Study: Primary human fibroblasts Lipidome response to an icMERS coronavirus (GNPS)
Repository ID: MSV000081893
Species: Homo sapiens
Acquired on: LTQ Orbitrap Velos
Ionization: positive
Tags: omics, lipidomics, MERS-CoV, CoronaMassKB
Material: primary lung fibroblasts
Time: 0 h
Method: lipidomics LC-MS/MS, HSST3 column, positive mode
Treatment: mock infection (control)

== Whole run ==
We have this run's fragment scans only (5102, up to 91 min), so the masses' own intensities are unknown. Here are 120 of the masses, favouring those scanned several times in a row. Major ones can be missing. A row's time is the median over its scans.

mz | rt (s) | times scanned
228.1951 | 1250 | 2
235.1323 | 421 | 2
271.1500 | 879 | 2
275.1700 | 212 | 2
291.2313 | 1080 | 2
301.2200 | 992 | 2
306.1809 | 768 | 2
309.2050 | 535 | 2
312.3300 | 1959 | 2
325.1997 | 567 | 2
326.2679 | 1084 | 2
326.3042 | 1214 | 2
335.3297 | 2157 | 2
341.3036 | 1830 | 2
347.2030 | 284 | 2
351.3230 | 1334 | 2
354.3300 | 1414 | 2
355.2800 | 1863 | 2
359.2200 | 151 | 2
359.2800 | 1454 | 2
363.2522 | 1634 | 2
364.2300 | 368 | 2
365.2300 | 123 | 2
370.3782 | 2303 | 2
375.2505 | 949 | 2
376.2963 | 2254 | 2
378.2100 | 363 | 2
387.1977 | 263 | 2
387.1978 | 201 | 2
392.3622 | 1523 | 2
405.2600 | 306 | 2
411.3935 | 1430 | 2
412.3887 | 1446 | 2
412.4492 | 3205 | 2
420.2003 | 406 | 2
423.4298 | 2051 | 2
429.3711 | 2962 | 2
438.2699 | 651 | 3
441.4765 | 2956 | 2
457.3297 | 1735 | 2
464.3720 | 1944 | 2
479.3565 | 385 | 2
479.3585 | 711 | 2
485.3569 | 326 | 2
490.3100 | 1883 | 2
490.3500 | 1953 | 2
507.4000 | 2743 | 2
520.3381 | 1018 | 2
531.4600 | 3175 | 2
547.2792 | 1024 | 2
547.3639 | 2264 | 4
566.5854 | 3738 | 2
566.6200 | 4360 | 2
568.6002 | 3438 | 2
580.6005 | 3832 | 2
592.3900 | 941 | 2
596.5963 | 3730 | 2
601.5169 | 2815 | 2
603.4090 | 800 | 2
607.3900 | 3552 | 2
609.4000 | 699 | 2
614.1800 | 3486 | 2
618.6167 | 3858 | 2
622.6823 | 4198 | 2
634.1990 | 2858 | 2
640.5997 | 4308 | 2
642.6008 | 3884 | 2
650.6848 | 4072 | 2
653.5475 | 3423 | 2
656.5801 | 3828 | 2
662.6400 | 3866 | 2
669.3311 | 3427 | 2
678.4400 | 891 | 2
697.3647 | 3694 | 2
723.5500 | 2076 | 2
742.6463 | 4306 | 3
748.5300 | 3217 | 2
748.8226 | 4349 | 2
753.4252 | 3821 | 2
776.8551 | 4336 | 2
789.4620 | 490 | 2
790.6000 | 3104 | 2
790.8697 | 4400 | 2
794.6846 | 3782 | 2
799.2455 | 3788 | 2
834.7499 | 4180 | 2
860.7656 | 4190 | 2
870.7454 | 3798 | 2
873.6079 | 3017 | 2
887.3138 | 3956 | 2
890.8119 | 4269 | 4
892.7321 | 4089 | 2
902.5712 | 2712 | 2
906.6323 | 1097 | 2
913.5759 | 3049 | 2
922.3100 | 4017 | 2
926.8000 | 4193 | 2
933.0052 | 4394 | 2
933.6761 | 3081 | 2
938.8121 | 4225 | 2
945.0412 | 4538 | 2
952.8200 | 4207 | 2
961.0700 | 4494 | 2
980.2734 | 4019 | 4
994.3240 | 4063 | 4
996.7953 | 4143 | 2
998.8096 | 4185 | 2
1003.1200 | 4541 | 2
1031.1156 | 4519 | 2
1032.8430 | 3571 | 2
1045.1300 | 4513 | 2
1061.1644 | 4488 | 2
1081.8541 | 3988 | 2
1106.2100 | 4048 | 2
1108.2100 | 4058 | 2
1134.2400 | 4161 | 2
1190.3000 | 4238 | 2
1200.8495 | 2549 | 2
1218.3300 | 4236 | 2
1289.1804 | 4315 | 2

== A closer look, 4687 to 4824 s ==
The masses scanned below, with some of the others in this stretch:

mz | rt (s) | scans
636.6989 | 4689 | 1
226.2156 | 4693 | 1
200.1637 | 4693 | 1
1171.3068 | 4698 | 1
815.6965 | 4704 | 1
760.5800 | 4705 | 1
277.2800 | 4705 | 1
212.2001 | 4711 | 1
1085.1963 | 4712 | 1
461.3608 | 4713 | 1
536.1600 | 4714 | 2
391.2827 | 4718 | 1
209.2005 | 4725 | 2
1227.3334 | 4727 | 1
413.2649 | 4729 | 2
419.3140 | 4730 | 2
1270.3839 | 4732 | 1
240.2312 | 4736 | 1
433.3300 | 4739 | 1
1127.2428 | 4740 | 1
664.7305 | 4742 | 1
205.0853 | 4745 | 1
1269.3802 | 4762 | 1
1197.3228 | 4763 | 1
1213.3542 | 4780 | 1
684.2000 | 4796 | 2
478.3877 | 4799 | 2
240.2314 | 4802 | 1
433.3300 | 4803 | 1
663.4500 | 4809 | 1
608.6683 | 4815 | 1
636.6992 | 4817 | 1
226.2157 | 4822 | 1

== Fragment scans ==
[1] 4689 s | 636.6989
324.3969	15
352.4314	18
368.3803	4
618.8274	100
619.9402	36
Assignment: Likely inorganic or metal-containing ion. A better scan would help confirm this. Confidence 0.76.

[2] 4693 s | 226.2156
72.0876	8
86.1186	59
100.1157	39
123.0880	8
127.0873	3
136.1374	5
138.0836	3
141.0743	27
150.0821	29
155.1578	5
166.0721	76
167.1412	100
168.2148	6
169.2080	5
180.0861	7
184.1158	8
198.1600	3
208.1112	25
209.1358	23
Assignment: Ion formula probably C14H28NO+. A better scan would help confirm this. Much of the strong signal is not assigned to this ion.

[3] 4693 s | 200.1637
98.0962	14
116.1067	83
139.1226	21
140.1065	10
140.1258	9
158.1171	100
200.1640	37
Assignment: C11H22NO2+; most likely C11H21NO2 as [M+H]+. No structure assigned. Confidence 0.74.
Assigned peaks: 200.1640 = precursor; 158.1171 = C8H16NO2+ loss of C3H6; 140.1065 = C8H14NO+ loss of C3H8O; 116.1067 = C6H14NO+ loss of C5H8O; 98.0962 = C6H12N+ loss of C5H10O2

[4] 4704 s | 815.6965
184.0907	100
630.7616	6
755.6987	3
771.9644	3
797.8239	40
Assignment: Ion formula C47H96N2O6P+; adduct and structure open. A better scan would help confirm this. Much of the strong signal is not assigned to this ion.

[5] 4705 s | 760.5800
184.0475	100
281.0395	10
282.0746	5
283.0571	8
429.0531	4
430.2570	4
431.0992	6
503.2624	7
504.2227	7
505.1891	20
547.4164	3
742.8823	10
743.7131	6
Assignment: Ion formula probably C42H83NO8P+. A better scan would help confirm this. Much of the strong signal is not assigned to this ion.

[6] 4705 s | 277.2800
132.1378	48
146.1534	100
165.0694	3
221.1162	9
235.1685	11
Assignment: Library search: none. No formula scored well.

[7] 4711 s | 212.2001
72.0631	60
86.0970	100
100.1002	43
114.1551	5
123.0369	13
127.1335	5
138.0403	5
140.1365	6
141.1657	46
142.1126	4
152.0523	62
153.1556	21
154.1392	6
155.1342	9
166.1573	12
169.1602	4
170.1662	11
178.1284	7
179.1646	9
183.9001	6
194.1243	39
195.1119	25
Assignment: Ion formula probably C13H26NO+. Much of the strong signal is not assigned to this ion.

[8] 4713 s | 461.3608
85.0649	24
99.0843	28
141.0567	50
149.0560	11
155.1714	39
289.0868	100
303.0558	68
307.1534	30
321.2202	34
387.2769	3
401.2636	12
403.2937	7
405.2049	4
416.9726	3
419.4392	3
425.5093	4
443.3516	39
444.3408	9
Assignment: Ion formula probably C29H49O4+. A better scan would help confirm this. Much of the strong signal is not assigned to this ion.

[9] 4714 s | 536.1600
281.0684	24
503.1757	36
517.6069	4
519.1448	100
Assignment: Likely siloxane background ion. A better scan would help confirm this. Confidence 0.93.

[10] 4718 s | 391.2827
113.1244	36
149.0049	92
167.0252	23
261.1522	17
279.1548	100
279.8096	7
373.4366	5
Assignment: Ion formula probably C24H39O4+. Much of the strong signal is not assigned to this ion.

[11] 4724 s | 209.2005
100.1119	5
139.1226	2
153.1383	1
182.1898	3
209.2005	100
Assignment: C13H25N2+; most likely C13H24N2 as [M+H]+. No structure assigned. Confidence 0.82.
Assigned peaks: 209.2005 = precursor; 182.1898 = C12H24N+ loss of HCN; 153.1383 = C9H17N2+ loss of C4H8; 139.1226 = C8H15N2+ loss of C5H10; 100.1119 = C6H14N+ loss of C7H11N

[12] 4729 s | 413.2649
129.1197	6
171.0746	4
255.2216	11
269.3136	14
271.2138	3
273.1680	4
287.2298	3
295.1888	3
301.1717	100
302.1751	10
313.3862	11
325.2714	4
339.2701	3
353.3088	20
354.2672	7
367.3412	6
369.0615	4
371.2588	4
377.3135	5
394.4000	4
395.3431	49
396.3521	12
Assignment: Ion formula probably C24H38NaO4+.

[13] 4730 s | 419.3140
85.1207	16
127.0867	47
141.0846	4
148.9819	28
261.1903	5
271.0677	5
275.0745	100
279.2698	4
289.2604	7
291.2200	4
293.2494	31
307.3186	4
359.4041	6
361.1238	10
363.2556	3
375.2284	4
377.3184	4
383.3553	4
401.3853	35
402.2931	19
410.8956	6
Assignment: Ion formula probably C26H43O4+. A better scan would help confirm this. Much of the strong signal is not assigned to this ion.

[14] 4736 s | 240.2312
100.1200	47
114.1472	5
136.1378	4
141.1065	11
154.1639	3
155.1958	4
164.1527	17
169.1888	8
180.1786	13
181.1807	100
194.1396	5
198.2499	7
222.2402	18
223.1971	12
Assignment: Ion formula probably C15H30NO+. A better scan would help confirm this. Much of the strong signal is not assigned to this ion.

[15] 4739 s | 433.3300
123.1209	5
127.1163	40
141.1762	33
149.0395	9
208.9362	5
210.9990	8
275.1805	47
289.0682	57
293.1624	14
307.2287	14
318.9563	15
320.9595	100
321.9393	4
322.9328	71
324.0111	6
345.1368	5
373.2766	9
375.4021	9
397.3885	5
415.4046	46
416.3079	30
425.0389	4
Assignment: Ion formula probably C27H45O4+. This spectrum alone may not be enough to confirm it. Much of the strong signal is not assigned to this ion.

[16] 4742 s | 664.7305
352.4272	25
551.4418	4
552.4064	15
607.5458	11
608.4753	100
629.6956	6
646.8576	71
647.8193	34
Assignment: Likely inorganic or metal-containing ion. A better scan would help confirm this. Confidence 0.78.

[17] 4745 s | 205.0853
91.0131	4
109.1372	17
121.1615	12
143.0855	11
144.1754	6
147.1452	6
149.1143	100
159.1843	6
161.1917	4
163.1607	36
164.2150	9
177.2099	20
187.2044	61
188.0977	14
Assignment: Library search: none. No formula scored well. Fragments with one fitting formula: 143.0855 C11H11+.

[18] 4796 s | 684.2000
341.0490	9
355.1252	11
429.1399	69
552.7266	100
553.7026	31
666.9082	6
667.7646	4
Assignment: Likely siloxane background ion. A better scan would help confirm this. Confidence 0.93.

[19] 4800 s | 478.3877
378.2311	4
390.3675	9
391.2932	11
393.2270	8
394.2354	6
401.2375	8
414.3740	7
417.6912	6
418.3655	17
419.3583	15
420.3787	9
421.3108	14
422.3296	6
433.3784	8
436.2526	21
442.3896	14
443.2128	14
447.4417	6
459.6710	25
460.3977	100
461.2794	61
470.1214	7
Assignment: Ion formula probably C29H52NO4+. Much of the strong signal is not assigned to this ion.

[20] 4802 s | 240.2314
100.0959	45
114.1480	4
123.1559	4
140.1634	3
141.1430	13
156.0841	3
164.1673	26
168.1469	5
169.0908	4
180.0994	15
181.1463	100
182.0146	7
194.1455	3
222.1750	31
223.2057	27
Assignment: Ion formula probably C15H30NO+. Much of the strong signal is not assigned to this ion.

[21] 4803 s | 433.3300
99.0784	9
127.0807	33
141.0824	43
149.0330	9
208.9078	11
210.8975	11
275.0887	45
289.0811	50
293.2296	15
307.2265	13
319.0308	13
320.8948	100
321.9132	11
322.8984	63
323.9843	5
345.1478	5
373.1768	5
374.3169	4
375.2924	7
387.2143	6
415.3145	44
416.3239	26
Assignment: Ion formula probably C27H45O4+. Much of the strong signal is not assigned to this ion.

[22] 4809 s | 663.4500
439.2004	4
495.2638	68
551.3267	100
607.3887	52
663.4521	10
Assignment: [M+H]+ of C42H63O4P; probably Tris(2,4-di-tert-butylphenyl)phosphate, CC(C)(C)c1ccc(OP(=O)(Oc2ccc(C(C)(C)C)cc2C(C)(C)C)Oc2ccc(C(C)(C)C)cc2C(C)(C)C)c(C(C)(C)C)c1 or a near isomer. Confidence 0.75.
Chance of each structure for C42H63O4P [M+H]+: Tris(2,4-di-tert-butylphenyl)phosphate, CC(C)(C)c1ccc(OP(=O)(Oc2ccc(C(C)(C)C)cc2C(C)(C)C)Oc2ccc(C(C)(C)C)cc2C(C)(C)C)c(C(C)(C)C)c1, p=49%; tris(3,5-ditert-butylphenyl) phosphate, CC(C)(C)c1cc(OP(=O)(Oc2cc(C(C)(C)C)cc(C(C)(C)C)c2)Oc2cc(C(C)(C)C)cc(C(C)(C)C)c2)cc(C(C)(C)C)c1, p=4%; none of these, p=47%
Assigned peaks: 663.4521 = precursor; 607.3887 = C38H56O4P+ loss of C4H8; 551.3267 = C34H48O4P+ loss of C8H16; 495.2638 = C30H40O4P+ loss of C12H24; 439.2004 = C26H32O4P+

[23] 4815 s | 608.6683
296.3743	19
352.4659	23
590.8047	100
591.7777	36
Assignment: Likely inorganic or metal-containing ion. A better scan would help confirm this. Confidence 0.77.

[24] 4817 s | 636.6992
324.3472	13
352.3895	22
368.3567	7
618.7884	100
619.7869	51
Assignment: Likely inorganic or metal-containing ion. A better scan would help confirm this. Confidence 0.77.

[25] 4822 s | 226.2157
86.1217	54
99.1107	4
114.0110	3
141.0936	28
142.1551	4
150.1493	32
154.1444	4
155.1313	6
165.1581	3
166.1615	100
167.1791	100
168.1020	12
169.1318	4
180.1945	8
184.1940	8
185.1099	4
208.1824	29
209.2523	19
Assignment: Ion formula probably C14H28NO+. Much of the strong signal is not assigned to this ion.

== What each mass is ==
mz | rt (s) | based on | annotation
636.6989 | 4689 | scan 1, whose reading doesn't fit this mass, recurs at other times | unknown (perhaps background, or a peak's tail)
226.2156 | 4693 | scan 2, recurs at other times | tentatively C14H28NO+ (the spectrum may be mixed) (perhaps background, or a peak's tail)
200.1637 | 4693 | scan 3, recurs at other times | probably C11H21NO2 [M+H]+ (perhaps background, or a peak's tail)
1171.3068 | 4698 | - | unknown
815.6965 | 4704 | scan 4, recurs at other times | probably C47H96N2O6P+ (the spectrum may be mixed) (perhaps background, or a peak's tail)
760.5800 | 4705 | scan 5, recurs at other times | tentatively C42H83NO8P+ (the spectrum may be mixed) (perhaps background, or a peak's tail)
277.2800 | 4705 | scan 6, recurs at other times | unknown (perhaps background, or a peak's tail)
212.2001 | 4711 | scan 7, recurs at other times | tentatively C13H26NO+ (the spectrum may be mixed) (perhaps background, or a peak's tail)
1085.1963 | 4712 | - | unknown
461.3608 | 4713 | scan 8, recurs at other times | tentatively C29H49O4+ (the spectrum may be mixed) (perhaps background, or a peak's tail)
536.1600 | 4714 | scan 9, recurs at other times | probably a siloxane background ion (perhaps background, or a peak's tail)
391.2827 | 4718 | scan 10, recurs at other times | tentatively C24H39O4+ (the spectrum may be mixed) (perhaps background, or a peak's tail)
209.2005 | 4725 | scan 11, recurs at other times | probably C13H24N2 [M+H]+ (perhaps background, or a peak's tail)
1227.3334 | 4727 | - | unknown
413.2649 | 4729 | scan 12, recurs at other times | tentatively C24H38NaO4+ (perhaps background, or a peak's tail)
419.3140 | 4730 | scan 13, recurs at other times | tentatively C26H43O4+ (the spectrum may be mixed) (perhaps background, or a peak's tail)
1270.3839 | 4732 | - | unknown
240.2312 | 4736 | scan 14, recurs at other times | tentatively C15H30NO+ (the spectrum may be mixed) (perhaps background, or a peak's tail)
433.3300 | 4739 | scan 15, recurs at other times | tentatively C27H45O4+ (the spectrum may be mixed) (perhaps background, or a peak's tail)
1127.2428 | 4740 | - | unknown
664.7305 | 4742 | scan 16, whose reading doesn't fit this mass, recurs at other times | unknown (perhaps background, or a peak's tail)
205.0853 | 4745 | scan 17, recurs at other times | unknown (perhaps background, or a peak's tail)
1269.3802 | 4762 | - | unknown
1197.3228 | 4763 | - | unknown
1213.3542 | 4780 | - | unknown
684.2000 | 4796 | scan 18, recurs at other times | probably a siloxane background ion (perhaps background, or a peak's tail)
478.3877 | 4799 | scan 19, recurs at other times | tentatively C29H52NO4+ (the spectrum may be mixed) (perhaps background, or a peak's tail)
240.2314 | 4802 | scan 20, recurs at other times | tentatively C15H30NO+ (the spectrum may be mixed) (perhaps background, or a peak's tail)
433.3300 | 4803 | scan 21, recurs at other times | tentatively C27H45O4+ (the spectrum may be mixed) (perhaps background, or a peak's tail)
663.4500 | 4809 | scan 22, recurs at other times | likely Tris(2,4-di-tert-butylphenyl)phosphate or an isomer, C42H63O4P [M+H]+, usually a lab contaminant (perhaps background, or a peak's tail)
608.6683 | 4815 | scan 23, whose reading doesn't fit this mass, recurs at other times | unknown (perhaps background, or a peak's tail)
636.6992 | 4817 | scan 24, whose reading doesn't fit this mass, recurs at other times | unknown (perhaps background, or a peak's tail)
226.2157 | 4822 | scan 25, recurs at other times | tentatively C14H28NO+ (the spectrum may be mixed) (perhaps background, or a peak's tail)